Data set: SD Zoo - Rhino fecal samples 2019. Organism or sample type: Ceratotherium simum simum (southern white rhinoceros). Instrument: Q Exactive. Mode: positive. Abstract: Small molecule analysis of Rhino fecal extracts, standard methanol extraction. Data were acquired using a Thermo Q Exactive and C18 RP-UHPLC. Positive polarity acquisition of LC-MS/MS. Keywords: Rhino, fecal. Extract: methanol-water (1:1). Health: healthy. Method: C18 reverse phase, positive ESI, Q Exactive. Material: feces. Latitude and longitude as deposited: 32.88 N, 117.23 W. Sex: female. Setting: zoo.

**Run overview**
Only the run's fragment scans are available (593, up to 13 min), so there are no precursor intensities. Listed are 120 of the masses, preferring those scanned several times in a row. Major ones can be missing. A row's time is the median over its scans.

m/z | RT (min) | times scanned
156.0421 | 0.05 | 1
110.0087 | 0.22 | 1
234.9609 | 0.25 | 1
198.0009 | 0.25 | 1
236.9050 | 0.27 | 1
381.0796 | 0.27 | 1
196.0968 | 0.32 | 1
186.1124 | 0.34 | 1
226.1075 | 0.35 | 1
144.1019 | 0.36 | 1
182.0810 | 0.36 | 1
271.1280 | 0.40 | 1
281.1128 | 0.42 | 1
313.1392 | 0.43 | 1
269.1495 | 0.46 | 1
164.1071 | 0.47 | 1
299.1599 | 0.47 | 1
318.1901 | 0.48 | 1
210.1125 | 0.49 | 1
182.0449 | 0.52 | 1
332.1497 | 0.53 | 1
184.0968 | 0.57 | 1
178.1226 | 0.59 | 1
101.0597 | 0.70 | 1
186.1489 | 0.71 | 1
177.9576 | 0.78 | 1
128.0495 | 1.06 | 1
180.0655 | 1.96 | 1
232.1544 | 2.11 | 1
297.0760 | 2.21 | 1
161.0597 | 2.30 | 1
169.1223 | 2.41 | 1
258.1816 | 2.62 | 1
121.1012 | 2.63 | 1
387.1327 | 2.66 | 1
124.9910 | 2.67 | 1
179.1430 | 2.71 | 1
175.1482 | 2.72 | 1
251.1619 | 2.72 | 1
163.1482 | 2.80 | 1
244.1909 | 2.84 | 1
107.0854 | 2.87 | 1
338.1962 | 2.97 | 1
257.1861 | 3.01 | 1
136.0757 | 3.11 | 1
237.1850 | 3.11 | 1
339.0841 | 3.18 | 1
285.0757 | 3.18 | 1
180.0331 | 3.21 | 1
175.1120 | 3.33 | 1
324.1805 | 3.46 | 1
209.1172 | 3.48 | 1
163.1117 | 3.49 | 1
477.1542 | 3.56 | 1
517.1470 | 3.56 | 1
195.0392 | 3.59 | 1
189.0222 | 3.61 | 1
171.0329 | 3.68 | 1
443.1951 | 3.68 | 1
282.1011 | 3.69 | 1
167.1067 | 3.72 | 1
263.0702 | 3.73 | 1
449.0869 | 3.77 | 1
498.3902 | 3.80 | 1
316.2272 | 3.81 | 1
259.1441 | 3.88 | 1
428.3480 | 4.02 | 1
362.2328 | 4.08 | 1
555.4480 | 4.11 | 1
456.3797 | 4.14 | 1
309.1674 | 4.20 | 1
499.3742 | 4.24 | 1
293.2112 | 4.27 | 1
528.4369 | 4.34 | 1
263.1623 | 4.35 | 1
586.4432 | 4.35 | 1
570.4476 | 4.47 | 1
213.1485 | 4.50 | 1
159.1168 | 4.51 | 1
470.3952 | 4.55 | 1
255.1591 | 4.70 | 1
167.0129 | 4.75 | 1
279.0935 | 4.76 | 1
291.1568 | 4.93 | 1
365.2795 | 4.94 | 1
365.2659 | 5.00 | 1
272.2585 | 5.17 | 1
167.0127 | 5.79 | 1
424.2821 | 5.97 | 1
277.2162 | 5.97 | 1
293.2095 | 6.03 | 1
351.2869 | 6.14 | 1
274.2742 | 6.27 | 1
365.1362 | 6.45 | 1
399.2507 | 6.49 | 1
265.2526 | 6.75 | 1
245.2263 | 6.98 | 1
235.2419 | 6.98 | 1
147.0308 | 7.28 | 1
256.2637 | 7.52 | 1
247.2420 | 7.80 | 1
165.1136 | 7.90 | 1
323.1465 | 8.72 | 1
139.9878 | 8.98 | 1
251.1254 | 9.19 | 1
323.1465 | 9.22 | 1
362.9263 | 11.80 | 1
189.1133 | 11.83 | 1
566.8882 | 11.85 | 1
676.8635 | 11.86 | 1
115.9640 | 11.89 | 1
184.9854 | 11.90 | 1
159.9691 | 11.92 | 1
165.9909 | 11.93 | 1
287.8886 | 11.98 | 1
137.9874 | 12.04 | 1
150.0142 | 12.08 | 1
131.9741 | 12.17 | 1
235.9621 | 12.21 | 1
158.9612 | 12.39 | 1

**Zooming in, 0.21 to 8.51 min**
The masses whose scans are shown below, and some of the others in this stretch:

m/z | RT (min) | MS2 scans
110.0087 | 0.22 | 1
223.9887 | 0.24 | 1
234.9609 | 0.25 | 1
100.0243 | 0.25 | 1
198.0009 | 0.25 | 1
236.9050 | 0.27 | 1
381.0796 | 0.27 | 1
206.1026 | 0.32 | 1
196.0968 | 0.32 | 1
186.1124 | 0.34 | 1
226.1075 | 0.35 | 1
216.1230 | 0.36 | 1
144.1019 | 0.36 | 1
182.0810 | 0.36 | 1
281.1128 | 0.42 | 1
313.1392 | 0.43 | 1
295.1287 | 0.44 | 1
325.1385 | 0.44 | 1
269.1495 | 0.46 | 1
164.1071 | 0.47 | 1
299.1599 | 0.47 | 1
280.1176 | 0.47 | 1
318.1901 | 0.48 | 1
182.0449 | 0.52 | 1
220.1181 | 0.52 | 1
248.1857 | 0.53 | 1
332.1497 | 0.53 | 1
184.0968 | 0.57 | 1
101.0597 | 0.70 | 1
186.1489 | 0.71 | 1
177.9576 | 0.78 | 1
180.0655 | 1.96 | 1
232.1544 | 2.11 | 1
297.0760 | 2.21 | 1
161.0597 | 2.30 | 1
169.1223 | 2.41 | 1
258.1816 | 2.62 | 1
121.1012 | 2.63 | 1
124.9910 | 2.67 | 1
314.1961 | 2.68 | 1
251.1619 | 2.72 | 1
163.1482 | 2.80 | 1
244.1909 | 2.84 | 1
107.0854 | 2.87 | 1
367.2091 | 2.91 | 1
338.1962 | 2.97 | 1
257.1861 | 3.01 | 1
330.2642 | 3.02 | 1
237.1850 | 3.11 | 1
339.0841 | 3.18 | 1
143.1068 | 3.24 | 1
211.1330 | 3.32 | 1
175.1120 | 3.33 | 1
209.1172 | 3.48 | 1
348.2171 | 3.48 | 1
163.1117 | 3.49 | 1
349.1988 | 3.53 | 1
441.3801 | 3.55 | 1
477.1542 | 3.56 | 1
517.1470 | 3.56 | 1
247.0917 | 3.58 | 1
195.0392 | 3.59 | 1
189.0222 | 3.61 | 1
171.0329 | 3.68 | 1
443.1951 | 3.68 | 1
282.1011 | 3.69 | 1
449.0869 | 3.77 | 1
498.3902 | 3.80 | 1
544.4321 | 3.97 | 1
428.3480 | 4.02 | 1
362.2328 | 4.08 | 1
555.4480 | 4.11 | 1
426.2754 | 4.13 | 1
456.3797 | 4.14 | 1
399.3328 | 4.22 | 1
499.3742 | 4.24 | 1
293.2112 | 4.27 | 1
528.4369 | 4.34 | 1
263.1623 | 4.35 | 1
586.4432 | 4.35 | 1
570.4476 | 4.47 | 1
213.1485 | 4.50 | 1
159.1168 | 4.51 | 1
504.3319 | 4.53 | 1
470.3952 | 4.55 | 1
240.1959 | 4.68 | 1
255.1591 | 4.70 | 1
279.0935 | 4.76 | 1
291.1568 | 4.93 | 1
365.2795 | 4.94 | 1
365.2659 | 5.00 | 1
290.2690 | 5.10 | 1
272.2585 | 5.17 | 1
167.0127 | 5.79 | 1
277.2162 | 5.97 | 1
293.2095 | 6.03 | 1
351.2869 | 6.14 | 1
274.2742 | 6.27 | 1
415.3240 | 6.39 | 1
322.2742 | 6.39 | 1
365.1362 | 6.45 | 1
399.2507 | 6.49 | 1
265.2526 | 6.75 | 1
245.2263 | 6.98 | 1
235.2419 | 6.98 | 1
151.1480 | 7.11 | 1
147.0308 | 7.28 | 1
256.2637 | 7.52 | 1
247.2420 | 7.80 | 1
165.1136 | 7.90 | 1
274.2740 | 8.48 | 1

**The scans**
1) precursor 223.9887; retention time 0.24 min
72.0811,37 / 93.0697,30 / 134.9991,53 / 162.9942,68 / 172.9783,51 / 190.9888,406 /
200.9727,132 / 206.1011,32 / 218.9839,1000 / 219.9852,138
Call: Likely metal adduct ion.

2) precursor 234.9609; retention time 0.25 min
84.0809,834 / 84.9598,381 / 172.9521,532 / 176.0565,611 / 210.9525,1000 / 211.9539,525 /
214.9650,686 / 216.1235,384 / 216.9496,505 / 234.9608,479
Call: Likely inorganic or metal-containing ion.

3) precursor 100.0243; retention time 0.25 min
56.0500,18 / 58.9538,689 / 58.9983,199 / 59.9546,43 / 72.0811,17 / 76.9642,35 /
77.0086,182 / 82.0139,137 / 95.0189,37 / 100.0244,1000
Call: Reads as magnesium adduct ion (MgC2H6NO2+).

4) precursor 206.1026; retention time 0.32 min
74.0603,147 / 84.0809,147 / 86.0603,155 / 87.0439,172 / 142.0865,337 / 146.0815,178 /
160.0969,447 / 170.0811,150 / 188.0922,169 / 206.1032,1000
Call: Likely formula C8H15NO5 ([M+H]+, ion C8H16NO5+). Class: Carboxylic acids and derivatives.
Assigned peaks:
  m/z 74.0603 C3H8NO+
  m/z 84.0809 C5H10N+
  m/z 86.0603 C4H8NO+
  m/z 87.0439 C4H7O2+
  m/z 142.0865 C7H12NO2+ (loss of CH2O2 + H2O)
  m/z 146.0815 C6H12NO3+ (loss of C2H4O2)
  m/z 160.0969 C7H14NO3+ (loss of CH2O2)
  m/z 170.0811 C8H12NO3+ (loss of 2 H2O)
  m/z 188.0922 C8H14NO4+ (loss of H2O)
  m/z 206.1032 C8H16NO5+ precursor
Candidates for C8H15NO5 [M+H]+, with the chance of each:
  0.09 CC(O)C(NCCCC(=O)O)C(=O)O (in silico)
  0.03 O=C(O)CCCNC(CCO)C(=O)O (in silico)
  0.88 not listed

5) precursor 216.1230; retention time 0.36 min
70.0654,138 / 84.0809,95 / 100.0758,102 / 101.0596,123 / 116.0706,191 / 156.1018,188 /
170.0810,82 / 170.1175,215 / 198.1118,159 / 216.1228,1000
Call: Composition C10H18NO4+; not identified further. Class: Carboxylic acids and derivatives.
Assigned peaks:
  m/z 70.0654 C4H8N+
  m/z 84.0809 C5H10N+
  m/z 100.0758 C5H10NO+
  m/z 101.0596 C5H9O2+
  m/z 116.0706 C5H10NO2+
  m/z 156.1018 C8H14NO2+ (loss of C2H4O2)
  m/z 170.0810 C8H12NO3+ (loss of C2H6O)
  m/z 170.1175 C9H16NO2+ (loss of CH2O2)
  m/z 198.1118 C10H16NO3+ (loss of H2O)
  m/z 216.1228 C10H18NO4+ precursor

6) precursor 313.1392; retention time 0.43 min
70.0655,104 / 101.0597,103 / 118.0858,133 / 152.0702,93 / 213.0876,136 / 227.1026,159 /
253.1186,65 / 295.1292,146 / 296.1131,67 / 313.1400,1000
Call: Tentative composition C14H21N2O6+.
Assigned peaks:
  m/z 70.0655 C4H8N+
  m/z 101.0597 C5H9O2+
  m/z 118.0858 C5H12NO2+
  m/z 152.0702 C8H10NO2+
  m/z 213.0876 C9H13N2O4+
  m/z 227.1026 C10H15N2O4+ (loss of C4H6O2)
  m/z 253.1186 C12H17N2O4+ (loss of C2H4O2)
  m/z 295.1292 C14H19N2O5+ (loss of H2O)
  m/z 296.1131 C14H18NO6+ (loss of NH3)
  m/z 313.1400 C14H21N2O6+ precursor
Candidates for C14H20N2O6 [M+H]+, with the chance of each:
  0.16 CC(C)(C)OC(=O)N1CCCC1C(=O)ON1C(=O)CCC1=O
  0.84 not listed

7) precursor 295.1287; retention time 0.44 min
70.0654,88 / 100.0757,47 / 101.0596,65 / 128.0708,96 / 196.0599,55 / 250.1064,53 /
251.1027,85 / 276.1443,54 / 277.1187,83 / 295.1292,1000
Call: Tentative composition C14H19N2O5+.
Assigned peaks:
  m/z 70.0654 C4H8N+
  m/z 100.0757 C5H10NO+
  m/z 101.0596 C5H9O2+
  m/z 128.0708 C6H10NO2+
  m/z 196.0599 C9H10NO4+ (loss of C5H9NO)
  m/z 251.1027 C12H15N2O4+ (loss of C2H4O)
  m/z 277.1187 C14H17N2O4+ (loss of H2O)
  m/z 295.1292 C14H19N2O5+ precursor

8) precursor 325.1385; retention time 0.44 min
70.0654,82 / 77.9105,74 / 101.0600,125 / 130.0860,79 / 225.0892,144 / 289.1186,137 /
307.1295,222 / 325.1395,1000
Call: Tentative composition C15H21N2O6+. This scan alone may not settle the call.
Assigned peaks:
  m/z 70.0654 C4H8N+
  m/z 101.0600 C5H9O2+
  m/z 130.0860 C6H12NO2+
  m/z 289.1186 C15H17N2O4+ (loss of 2 H2O)
  m/z 307.1295 C15H19N2O5+ (loss of H2O)
  m/z 325.1395 C15H21N2O6+ precursor

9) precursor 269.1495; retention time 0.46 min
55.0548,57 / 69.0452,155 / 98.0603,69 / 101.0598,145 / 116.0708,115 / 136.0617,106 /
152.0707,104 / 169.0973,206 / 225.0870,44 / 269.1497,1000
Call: Tentative composition C13H21N2O4+. This ion alone may not settle the call.
Assigned peaks:
  m/z 55.0548 C4H7+
  m/z 69.0452 C3H5N2+
  m/z 98.0603 C5H8NO+
  m/z 101.0598 C5H9O2+
  m/z 116.0708 C5H10NO2+
  m/z 152.0707 C8H10NO2+
  m/z 169.0973 C8H13N2O2+
  m/z 225.0870 C10H13N2O4+ (loss of C3H8)
  m/z 269.1497 C13H21N2O4+ precursor

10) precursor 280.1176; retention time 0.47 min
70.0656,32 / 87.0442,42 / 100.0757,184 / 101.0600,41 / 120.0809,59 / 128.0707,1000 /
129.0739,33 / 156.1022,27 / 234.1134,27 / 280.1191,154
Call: Likely formula C14H17NO5 ([M+H]+, ion C14H18NO5+).
Assigned peaks:
  m/z 87.0442 C4H7O2+
  m/z 100.0757 C5H10NO+
  m/z 101.0600 C5H9O2+
  m/z 120.0809 C8H10N+
  m/z 128.0707 C6H10NO2+
  m/z 280.1191 C14H18NO5+ precursor

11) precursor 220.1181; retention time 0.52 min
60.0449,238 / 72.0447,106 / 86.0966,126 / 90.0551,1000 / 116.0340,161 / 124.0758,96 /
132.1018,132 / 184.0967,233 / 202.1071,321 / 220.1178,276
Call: [M+H]+, C9H17NO5, CC(C)(CO)C(O)C(=O)NCCC(=O)O, pantothenic acid [level 2] Regioisomers cannot be ruled out by MS2. Compound class: Organic oxygen compounds / Organooxygen compounds.
Assigned peaks:
  m/z 72.0447 C3H6NO+
  m/z 86.0966 C5H12N+
  m/z 90.0551 C3H8NO2+
  m/z 116.0340 C4H6NO3+ (*C(=O)NCCC(=O)O)
  m/z 124.0758 C7H10NO+
  m/z 184.0967 C9H14NO3+ (loss of 2 H2O)
  m/z 202.1071 C9H16NO4+ (loss of H2O)
  m/z 220.1178 C9H18NO5+ precursor

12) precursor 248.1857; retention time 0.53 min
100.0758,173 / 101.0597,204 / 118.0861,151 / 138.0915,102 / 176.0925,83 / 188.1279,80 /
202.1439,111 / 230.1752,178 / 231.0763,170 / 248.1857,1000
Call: Composition C12H26NO4+; not identified further.
Assigned peaks:
  m/z 100.0758 C5H10NO+
  m/z 101.0597 C5H9O2+
  m/z 118.0861 C5H12NO2+
  m/z 176.0925 C7H14NO4+ (loss of C5H12)
  m/z 188.1279 C9H18NO3+ (loss of C3H8O)
  m/z 202.1439 C10H20NO3+ (loss of C2H6O)
  m/z 230.1752 C12H24NO3+ (loss of H2O)
  m/z 248.1857 C12H26NO4+ precursor

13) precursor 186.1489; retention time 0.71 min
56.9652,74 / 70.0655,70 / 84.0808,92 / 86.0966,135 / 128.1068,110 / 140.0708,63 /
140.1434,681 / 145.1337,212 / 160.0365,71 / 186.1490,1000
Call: Likely formula C10H19NO2 ([M+H]+, ion C10H20NO2+). Class: Carboxylic acids and derivatives.
Assigned peaks:
  m/z 70.0655 C4H8N+
  m/z 84.0808 C5H10N+
  m/z 86.0966 C5H12N+
  m/z 128.1068 C7H14NO+ (loss of C3H6O)
  m/z 140.1434 C9H18N+ (loss of CH2O2)
  m/z 186.1490 C10H20NO2+ precursor

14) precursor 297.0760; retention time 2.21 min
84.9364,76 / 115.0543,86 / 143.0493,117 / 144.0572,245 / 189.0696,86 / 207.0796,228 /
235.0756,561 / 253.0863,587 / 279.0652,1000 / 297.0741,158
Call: Likely formula C17H12O5 ([M+H]+, ion C17H13O5+). Class: Naphthalenes.
Assigned peaks:
  m/z 115.0543 C9H7+
  m/z 143.0493 C10H7O+
  m/z 144.0572 C10H8O+•
  m/z 189.0696 C15H9+
  m/z 207.0796 C15H11O+ (loss of C2H2O4)
  m/z 235.0756 C16H11O2+ (loss of CH2O3)
  m/z 253.0863 C16H13O3+ (loss of CO2)
  m/z 279.0652 C17H11O4+ (loss of H2O)
  m/z 297.0741 C17H13O5+ precursor

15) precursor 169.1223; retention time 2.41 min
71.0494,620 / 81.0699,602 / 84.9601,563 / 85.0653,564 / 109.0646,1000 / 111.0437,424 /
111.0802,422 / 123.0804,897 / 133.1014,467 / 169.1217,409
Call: Composition C10H17O2+; not identified further.
Assigned peaks:
  m/z 71.0494 C4H7O+ (loss of C6H10O)
  m/z 81.0699 C6H9+ (loss of C4H8O2)
  m/z 85.0653 C5H9O+ (loss of C5H8O)
  m/z 109.0646 C7H9O+ (loss of C3H8O)
  m/z 111.0437 C6H7O2+ (loss of C4H10)
  m/z 111.0802 C7H11O+ (loss of C3H6O)
  m/z 123.0804 C8H11O+ (loss of C2H6O)
  m/z 133.1014 C10H13+ (loss of 2 H2O)
  m/z 169.1217 C10H17O2+ precursor

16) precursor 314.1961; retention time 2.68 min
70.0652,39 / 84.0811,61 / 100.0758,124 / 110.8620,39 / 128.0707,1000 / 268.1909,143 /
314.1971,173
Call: Composition C16H28NO5+; not identified further.
Assigned peaks:
  m/z 84.0811 C5H10N+
  m/z 100.0758 C5H10NO+
  m/z 128.0707 C6H10NO2+
  m/z 268.1909 C15H26NO3+ (loss of CH2O2)
  m/z 314.1971 C16H28NO5+ precursor

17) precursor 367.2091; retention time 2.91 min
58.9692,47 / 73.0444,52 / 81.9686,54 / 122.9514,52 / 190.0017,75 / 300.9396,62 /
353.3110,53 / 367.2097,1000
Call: Tentative composition C18H32NaO6+. This scan alone may not settle the call.

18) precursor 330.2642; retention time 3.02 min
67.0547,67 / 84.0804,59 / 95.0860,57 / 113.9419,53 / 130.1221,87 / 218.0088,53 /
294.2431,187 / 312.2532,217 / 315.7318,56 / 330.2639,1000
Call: Composition C18H36NO4+; not identified further.
Assigned peaks:
  m/z 67.0547 C5H7+
  m/z 84.0804 C5H10N+
  m/z 95.0860 C7H11+
  m/z 130.1221 C7H16NO+
  m/z 294.2431 C18H32NO2+ (loss of 2 H2O)
  m/z 312.2532 C18H34NO3+ (loss of H2O)
  m/z 330.2639 C18H36NO4+ precursor
Candidates for C18H35NO4 [M+H]+, with the chance of each:
  0.13 CC1NC(CCCCCCCCCC(O)CC(=O)O)CCC1O
  0.04 CC(O)C1CCC(CCCCCCCCCC(O)CC(=O)O)N1
  0.83 not listed

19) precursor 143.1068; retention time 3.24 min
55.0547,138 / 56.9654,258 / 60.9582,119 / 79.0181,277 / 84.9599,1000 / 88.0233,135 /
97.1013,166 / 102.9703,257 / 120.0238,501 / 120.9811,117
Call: Composition C8H15O2+; not identified further. This scan alone may not settle the call. Much of the strong signal is not assigned to this ion.

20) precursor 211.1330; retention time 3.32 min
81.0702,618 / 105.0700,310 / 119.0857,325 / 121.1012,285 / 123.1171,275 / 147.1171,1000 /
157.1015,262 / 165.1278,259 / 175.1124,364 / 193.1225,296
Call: Composition C12H19O3+; not identified further.
Assigned peaks:
  m/z 81.0702 C6H9+
  m/z 105.0700 C8H9+
  m/z 119.0857 C9H11+ (loss of C3H8O3)
  m/z 121.1012 C9H13+ (loss of C3H6O3)
  m/z 123.1171 C9H15+ (loss of C3H4O3)
  m/z 147.1171 C11H15+ (loss of CH2O2 + H2O)
  m/z 157.1015 C12H13+ (loss of 3 H2O)
  m/z 165.1278 C11H17O+ (loss of CH2O2)
  m/z 175.1124 C12H15O+ (loss of 2 H2O)
  m/z 193.1225 C12H17O2+ (loss of H2O)

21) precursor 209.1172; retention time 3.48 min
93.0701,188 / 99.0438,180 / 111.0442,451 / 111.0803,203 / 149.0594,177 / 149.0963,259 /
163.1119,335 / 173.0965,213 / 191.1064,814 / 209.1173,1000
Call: Composition C12H17O3+; not identified further.
Assigned peaks:
  m/z 93.0701 C7H9+
  m/z 99.0438 C5H7O2+
  m/z 111.0442 C6H7O2+ (loss of C6H10O)
  m/z 111.0803 C7H11O+ (loss of C5H6O2)
  m/z 149.0594 C9H9O2+ (loss of C3H8O)
  m/z 149.0963 C10H13O+ (loss of C2H4O2)
  m/z 163.1119 C11H15O+ (loss of CH2O2)
  m/z 173.0965 C12H13O+ (loss of 2 H2O)
  m/z 191.1064 C12H15O2+ (loss of H2O)
  m/z 209.1173 C12H17O3+ precursor

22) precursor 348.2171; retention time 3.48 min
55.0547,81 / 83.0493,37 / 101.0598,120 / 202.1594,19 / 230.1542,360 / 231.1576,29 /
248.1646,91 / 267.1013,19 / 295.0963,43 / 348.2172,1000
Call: Tentative composition C20H30NO4+.
Assigned peaks:
  m/z 55.0547 C4H7+
  m/z 83.0493 C5H7O+
  m/z 101.0598 C5H9O2+
  m/z 202.1594 C14H20N+
  m/z 230.1542 C15H20NO+
  m/z 248.1646 C15H22NO2+
  m/z 348.2172 C20H30NO4+ precursor

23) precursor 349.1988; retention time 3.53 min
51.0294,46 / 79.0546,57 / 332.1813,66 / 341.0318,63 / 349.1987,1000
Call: Composition C18H30NaO5+; not identified further. This ion alone may not settle the call.

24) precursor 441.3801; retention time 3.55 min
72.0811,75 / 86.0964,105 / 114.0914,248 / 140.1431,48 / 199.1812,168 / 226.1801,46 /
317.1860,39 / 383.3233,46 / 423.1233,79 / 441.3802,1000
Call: Tentative composition C24H49N4O3+.
Assigned peaks:
  m/z 72.0811 C4H10N+
  m/z 86.0964 C5H12N+
  m/z 114.0914 C6H12NO+
  m/z 140.1431 C9H18N+
  m/z 199.1812 C11H23N2O+
  m/z 226.1801 C13H24NO2+
  m/z 441.3802 C24H49N4O3+ precursor

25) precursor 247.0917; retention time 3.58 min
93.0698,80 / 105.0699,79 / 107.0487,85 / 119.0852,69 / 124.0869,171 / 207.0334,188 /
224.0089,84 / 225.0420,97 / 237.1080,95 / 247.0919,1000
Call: By mass alone: 124.0869 C6H10N3+, 105.0699 C8H9+, 93.0698 C7H9+. No confident formula. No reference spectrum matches.

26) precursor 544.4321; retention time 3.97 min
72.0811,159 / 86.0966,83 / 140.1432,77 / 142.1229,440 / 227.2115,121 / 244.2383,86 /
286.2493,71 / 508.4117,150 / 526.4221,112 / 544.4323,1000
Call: Likely formula C29H57N3O6 ([M+H]+, ion C29H58N3O6+).
Assigned peaks:
  m/z 72.0811 C4H10N+
  m/z 86.0966 C5H12N+
  m/z 140.1432 C9H18N+
  m/z 142.1229 C8H16NO+
  m/z 227.2115 C13H27N2O+
  m/z 244.2383 C13H30N3O+
  m/z 286.2493 C15H32N3O2+
  m/z 508.4117 C29H54N3O4+ (loss of 2 H2O)
  m/z 526.4221 C29H56N3O5+ (loss of H2O)
  m/z 544.4323 C29H58N3O6+ precursor

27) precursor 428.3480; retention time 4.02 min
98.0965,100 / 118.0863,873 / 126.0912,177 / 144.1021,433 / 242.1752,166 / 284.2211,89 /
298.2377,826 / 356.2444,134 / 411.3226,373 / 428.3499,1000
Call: Tentative composition C23H46N3O4+.
Assigned peaks:
  m/z 98.0965 C6H12N+
  m/z 118.0863 C5H12NO2+
  m/z 126.0912 C7H12NO+
  m/z 144.1021 C7H14NO2+
  m/z 242.1752 C13H24NO3+
  m/z 298.2377 C17H32NO3+
  m/z 411.3226 C23H43N2O4+ (loss of NH3)
  m/z 428.3499 C23H46N3O4+ precursor
Candidates for C23H45N3O4 [M+H]+, with the chance of each:
  0.18 CC(=O)NCCCCNCCCNC(=O)CCCCCCCCCCCCC(=O)O (in silico)
  0.82 not listed

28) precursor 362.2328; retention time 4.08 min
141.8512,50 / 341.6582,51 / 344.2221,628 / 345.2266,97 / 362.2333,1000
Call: Composition C21H32NO4+; not identified further.
Assigned peaks:
  m/z 344.2221 C21H30NO3+ (loss of H2O)
  m/z 362.2333 C21H32NO4+ precursor

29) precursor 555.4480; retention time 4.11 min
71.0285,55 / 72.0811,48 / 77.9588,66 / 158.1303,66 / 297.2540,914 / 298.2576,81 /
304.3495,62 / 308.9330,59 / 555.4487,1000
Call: Tentative composition C30H59N4O5+. This ion alone may not settle the call.
Assigned peaks:
  m/z 72.0811 C4H10N+
  m/z 297.2540 C17H33N2O2+
  m/z 555.4487 C30H59N4O5+ precursor

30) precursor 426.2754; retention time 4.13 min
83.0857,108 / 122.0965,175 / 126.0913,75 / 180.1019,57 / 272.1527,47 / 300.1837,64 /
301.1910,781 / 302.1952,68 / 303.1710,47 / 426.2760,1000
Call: Tentative composition C25H36N3O3+.
Assigned peaks:
  m/z 83.0857 C6H11+
  m/z 122.0965 C8H12N+
  m/z 126.0913 C7H12NO+
  m/z 180.1019 C10H14NO2+
  m/z 301.1910 C18H25N2O2+
  m/z 303.1710 C17H23N2O3+
  m/z 426.2760 C25H36N3O3+ precursor

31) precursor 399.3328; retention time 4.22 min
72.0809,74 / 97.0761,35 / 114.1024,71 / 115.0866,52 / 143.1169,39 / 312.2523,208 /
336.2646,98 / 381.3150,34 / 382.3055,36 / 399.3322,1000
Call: Likely formula C21H42N4O3 ([M+H]+, ion C21H43N4O3+).
Assigned peaks:
  m/z 72.0809 C4H10N+
  m/z 97.0761 C5H9N2+
  m/z 114.1024 C5H12N3+
  m/z 115.0866 C5H11N2O+
  m/z 336.2646 C19H34N3O2+
  m/z 382.3055 C21H40N3O3+ (loss of NH3)
  m/z 399.3322 C21H43N4O3+ precursor

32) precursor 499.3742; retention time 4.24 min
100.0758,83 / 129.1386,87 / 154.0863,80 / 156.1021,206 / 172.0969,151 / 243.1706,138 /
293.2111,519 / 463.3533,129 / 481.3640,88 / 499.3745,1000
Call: Composition C27H51N2O6+; not identified further. Class: Fatty Acyls.
Assigned peaks:
  m/z 100.0758 C5H10NO+
  m/z 129.1386 C7H17N2+
  m/z 154.0863 C8H12NO2+
  m/z 156.1021 C8H14NO2+
  m/z 172.0969 C8H14NO3+
  m/z 243.1706 C12H23N2O3+
  m/z 293.2111 C18H29O3+
  m/z 463.3533 C27H47N2O4+ (loss of 2 H2O)
  m/z 481.3640 C27H49N2O5+ (loss of H2O)
  m/z 499.3745 C27H51N2O6+ precursor

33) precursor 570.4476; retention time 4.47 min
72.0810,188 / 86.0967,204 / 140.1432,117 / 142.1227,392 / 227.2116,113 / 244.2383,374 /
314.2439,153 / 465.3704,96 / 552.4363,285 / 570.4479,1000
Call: Likely formula C31H59N3O6 ([M+H]+, ion C31H60N3O6+). Class: Fatty Acyls.
Assigned peaks:
  m/z 72.0810 C4H10N+
  m/z 86.0967 C5H12N+
  m/z 140.1432 C9H18N+
  m/z 142.1227 C8H16NO+
  m/z 227.2116 C13H27N2O+
  m/z 244.2383 C13H30N3O+
  m/z 314.2439 C16H32N3O3+
  m/z 465.3704 C27H49N2O4+
  m/z 552.4363 C31H58N3O5+ (loss of H2O)
  m/z 570.4479 C31H60N3O6+ precursor

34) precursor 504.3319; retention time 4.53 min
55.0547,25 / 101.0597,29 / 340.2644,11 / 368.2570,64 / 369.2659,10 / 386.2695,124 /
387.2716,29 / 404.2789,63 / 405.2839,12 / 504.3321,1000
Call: Tentative composition C29H46NO6+.
Assigned peaks:
  m/z 55.0547 C4H7+
  m/z 101.0597 C5H9O2+
  m/z 340.2644 C23H34NO+
  m/z 368.2570 C21H36O5+•
  m/z 386.2695 C24H36NO3+
  m/z 404.2789 C24H38NO4+
  m/z 504.3321 C29H46NO6+ precursor

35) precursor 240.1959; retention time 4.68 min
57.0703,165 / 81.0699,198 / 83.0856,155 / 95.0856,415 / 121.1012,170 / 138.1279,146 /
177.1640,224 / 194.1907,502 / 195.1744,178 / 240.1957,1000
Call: Composition C14H26NO2+; not identified further.
Assigned peaks:
  m/z 57.0703 C4H9+
  m/z 81.0699 C6H9+
  m/z 83.0856 C6H11+
  m/z 95.0856 C7H11+
  m/z 121.1012 C9H13+
  m/z 138.1279 C9H16N+
  m/z 177.1640 C13H21+ (loss of CH5NO2)
  m/z 194.1907 C13H24N+ (loss of CH2O2)
  m/z 195.1744 C13H23O+ (loss of CH3NO)
  m/z 240.1957 C14H26NO2+ precursor
Candidates, with the chance of each:
  0.11 14-amino-14-oxotetradecanoic acid, NC(=O)CCCCCCCCCCCCC(=O)O as [M+H-H2O]+ (in silico)
  0.09 azacyclopentadecane-2,15-dione, O=C1CCCCCCCCCCCCC(=O)N1 as [M+H]+
  0.05 13-cyanotridecanoic acid, N#CCCCCCCCCCCCCC(=O)O as [M+H]+
  0.75 not listed

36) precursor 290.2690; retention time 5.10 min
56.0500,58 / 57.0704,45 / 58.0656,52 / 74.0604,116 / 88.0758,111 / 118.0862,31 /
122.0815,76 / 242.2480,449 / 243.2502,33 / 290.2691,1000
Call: Composition C16H36NO3+; not identified further. Class: Organonitrogen compounds.
Assigned peaks:
  m/z 56.0500 C3H6N+
  m/z 57.0704 C4H9+
  m/z 58.0656 C3H8N+
  m/z 74.0604 C3H8NO+
  m/z 88.0758 C4H10NO+
  m/z 118.0862 C5H12NO2+
  m/z 122.0815 C4H12NO3+
  m/z 242.2480 C15H32NO+ (loss of CH4O2)
  m/z 290.2691 C16H36NO3+ precursor

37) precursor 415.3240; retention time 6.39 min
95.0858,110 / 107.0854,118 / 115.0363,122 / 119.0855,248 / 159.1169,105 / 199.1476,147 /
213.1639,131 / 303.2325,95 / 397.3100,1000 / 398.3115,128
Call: By mass alone: 159.1169 C12H15+, 119.0855 C9H11+, 107.0854 C8H11+, 95.0858 C7H11+. No confident formula. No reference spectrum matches.

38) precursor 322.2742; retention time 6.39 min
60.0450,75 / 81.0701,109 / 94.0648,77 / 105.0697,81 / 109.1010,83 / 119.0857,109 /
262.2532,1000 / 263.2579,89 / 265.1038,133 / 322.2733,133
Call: Composition C20H36NO2+; not identified further.
Assigned peaks:
  m/z 60.0450 C2H6NO+
  m/z 81.0701 C6H9+
  m/z 94.0648 C6H8N+
  m/z 105.0697 C8H9+
  m/z 109.1010 C8H13+
  m/z 119.0857 C9H11+
  m/z 262.2532 C18H32N+ (loss of C2H4O2)
  m/z 322.2733 C20H36NO2+ precursor

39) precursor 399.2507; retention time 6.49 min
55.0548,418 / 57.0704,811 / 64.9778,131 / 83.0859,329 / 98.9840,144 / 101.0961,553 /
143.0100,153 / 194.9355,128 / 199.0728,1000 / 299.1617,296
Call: Composition C18H40O7P+; not identified further. Class: Organic phosphoric acids and derivatives.
Assigned peaks:
  m/z 55.0548 C4H7+
  m/z 57.0704 C4H9+
  m/z 83.0859 C6H11+
  m/z 98.9840 H4O4P+
  m/z 101.0961 C6H13O+
  m/z 143.0100 C2H8O5P+
  m/z 199.0728 C6H16O5P+
  m/z 299.1617 C12H28O6P+

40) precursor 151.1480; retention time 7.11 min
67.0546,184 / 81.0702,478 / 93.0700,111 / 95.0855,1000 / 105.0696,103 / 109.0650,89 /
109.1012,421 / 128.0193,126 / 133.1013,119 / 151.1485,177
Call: Composition C11H19+; not identified further.
Assigned peaks:
  m/z 67.0546 C5H7+ (loss of C6H12)
  m/z 81.0702 C6H9+ (loss of C5H10)
  m/z 93.0700 C7H9+ (loss of C4H10)
  m/z 95.0855 C7H11+ (loss of C4H8)
  m/z 109.1012 C8H13+ (loss of C3H6)
  m/z 151.1485 C11H19+ precursor

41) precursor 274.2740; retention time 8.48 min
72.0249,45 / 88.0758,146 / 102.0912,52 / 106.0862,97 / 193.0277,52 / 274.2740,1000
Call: Composition C16H36NO2+; not identified further.
Assigned peaks:
  m/z 88.0758 C4H10NO+
  m/z 102.0912 C5H12NO+
  m/z 106.0862 C4H12NO2+
  m/z 274.2740 C16H36NO2+ precursor

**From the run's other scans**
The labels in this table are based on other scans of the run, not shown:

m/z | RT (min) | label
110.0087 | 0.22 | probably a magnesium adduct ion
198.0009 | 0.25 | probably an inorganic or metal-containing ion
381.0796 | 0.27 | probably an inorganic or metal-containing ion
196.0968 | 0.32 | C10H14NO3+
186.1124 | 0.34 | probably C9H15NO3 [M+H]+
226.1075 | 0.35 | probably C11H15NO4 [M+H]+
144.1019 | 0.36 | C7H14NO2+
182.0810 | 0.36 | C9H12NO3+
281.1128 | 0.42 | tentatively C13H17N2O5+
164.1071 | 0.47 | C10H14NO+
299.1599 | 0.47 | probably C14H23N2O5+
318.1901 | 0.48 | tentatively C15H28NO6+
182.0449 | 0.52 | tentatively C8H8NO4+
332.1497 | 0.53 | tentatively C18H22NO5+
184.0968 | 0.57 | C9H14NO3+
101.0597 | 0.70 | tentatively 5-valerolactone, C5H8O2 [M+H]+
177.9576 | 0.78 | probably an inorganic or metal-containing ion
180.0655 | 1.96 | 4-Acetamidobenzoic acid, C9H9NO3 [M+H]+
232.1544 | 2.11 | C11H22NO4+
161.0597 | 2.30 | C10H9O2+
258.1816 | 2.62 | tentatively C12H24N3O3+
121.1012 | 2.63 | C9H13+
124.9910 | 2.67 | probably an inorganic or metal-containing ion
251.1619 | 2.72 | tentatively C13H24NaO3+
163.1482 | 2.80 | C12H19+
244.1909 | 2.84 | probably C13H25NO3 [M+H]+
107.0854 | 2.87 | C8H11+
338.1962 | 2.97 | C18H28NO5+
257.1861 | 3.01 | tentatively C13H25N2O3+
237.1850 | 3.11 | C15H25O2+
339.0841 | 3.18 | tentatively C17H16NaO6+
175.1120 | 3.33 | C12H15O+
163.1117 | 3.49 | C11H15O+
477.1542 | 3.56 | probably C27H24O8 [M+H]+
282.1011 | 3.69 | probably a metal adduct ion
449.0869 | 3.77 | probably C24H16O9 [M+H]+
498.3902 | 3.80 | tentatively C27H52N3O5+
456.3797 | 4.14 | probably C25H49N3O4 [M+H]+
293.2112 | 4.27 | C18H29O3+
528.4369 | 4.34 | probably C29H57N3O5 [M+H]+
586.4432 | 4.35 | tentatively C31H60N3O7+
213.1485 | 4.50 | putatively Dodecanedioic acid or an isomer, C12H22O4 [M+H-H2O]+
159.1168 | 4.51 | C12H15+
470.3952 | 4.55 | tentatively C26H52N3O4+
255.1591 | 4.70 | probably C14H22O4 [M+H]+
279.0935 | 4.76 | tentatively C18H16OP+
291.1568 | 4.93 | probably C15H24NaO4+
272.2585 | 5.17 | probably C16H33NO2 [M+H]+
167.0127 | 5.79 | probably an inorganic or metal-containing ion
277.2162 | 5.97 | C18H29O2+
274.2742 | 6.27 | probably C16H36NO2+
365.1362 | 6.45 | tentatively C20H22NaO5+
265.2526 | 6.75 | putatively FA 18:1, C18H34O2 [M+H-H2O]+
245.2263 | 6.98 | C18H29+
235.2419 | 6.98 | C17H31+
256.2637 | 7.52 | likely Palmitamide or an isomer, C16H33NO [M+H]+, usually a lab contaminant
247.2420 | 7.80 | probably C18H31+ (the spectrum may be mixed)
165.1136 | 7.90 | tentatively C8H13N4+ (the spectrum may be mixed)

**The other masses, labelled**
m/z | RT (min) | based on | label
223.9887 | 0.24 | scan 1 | probably a metal adduct ion
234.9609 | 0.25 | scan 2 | probably an inorganic or metal-containing ion
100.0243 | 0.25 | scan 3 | probably a magnesium adduct ion
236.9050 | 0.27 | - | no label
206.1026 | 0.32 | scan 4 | probably C8H15NO5 [M+H]+
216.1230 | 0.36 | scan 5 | C10H18NO4+
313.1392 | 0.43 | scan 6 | tentatively C14H21N2O6+
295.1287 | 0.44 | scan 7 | tentatively C14H19N2O5+
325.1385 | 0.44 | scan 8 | tentatively C15H21N2O6+
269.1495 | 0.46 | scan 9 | tentatively C13H21N2O4+
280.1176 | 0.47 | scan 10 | probably C14H17NO5 [M+H]+
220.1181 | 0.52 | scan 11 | putatively pantothenic acid, C9H17NO5 [M+H]+
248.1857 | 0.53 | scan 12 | C12H26NO4+
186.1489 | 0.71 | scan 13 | probably C10H19NO2 [M+H]+
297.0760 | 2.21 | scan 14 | probably C17H12O5 [M+H]+
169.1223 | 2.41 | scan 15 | C10H17O2+
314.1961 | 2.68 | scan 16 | C16H28NO5+
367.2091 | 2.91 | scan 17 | tentatively C18H32NaO6+
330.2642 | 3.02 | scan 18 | C18H36NO4+
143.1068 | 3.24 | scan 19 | probably C8H15O2+ (the spectrum may be mixed)
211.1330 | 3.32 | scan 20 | C12H19O3+
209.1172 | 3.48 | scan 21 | C12H17O3+
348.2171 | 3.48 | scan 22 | tentatively C20H30NO4+
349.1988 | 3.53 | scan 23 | probably C18H30NaO5+
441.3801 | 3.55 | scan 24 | tentatively C24H49N4O3+
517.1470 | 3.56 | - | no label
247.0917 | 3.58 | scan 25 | no label
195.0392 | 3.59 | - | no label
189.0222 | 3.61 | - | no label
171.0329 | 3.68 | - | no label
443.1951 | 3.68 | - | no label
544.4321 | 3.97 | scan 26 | probably C29H57N3O6 [M+H]+
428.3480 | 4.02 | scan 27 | tentatively C23H46N3O4+
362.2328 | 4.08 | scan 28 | C21H32NO4+
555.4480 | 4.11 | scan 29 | tentatively C30H59N4O5+
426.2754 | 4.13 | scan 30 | tentatively C25H36N3O3+
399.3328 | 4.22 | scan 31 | probably C21H42N4O3 [M+H]+
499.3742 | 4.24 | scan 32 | C27H51N2O6+
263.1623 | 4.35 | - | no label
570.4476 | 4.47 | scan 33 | probably C31H59N3O6 [M+H]+
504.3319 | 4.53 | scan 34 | tentatively C29H46NO6+
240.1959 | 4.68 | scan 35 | C14H26NO2+
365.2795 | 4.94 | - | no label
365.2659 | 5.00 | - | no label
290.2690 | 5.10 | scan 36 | C16H36NO3+
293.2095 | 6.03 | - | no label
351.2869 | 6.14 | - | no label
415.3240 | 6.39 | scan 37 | no label
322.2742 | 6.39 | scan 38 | C20H36NO2+
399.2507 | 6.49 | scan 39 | C18H40O7P+
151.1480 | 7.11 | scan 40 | C11H19+
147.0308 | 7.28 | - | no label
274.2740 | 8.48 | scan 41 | C16H36NO2+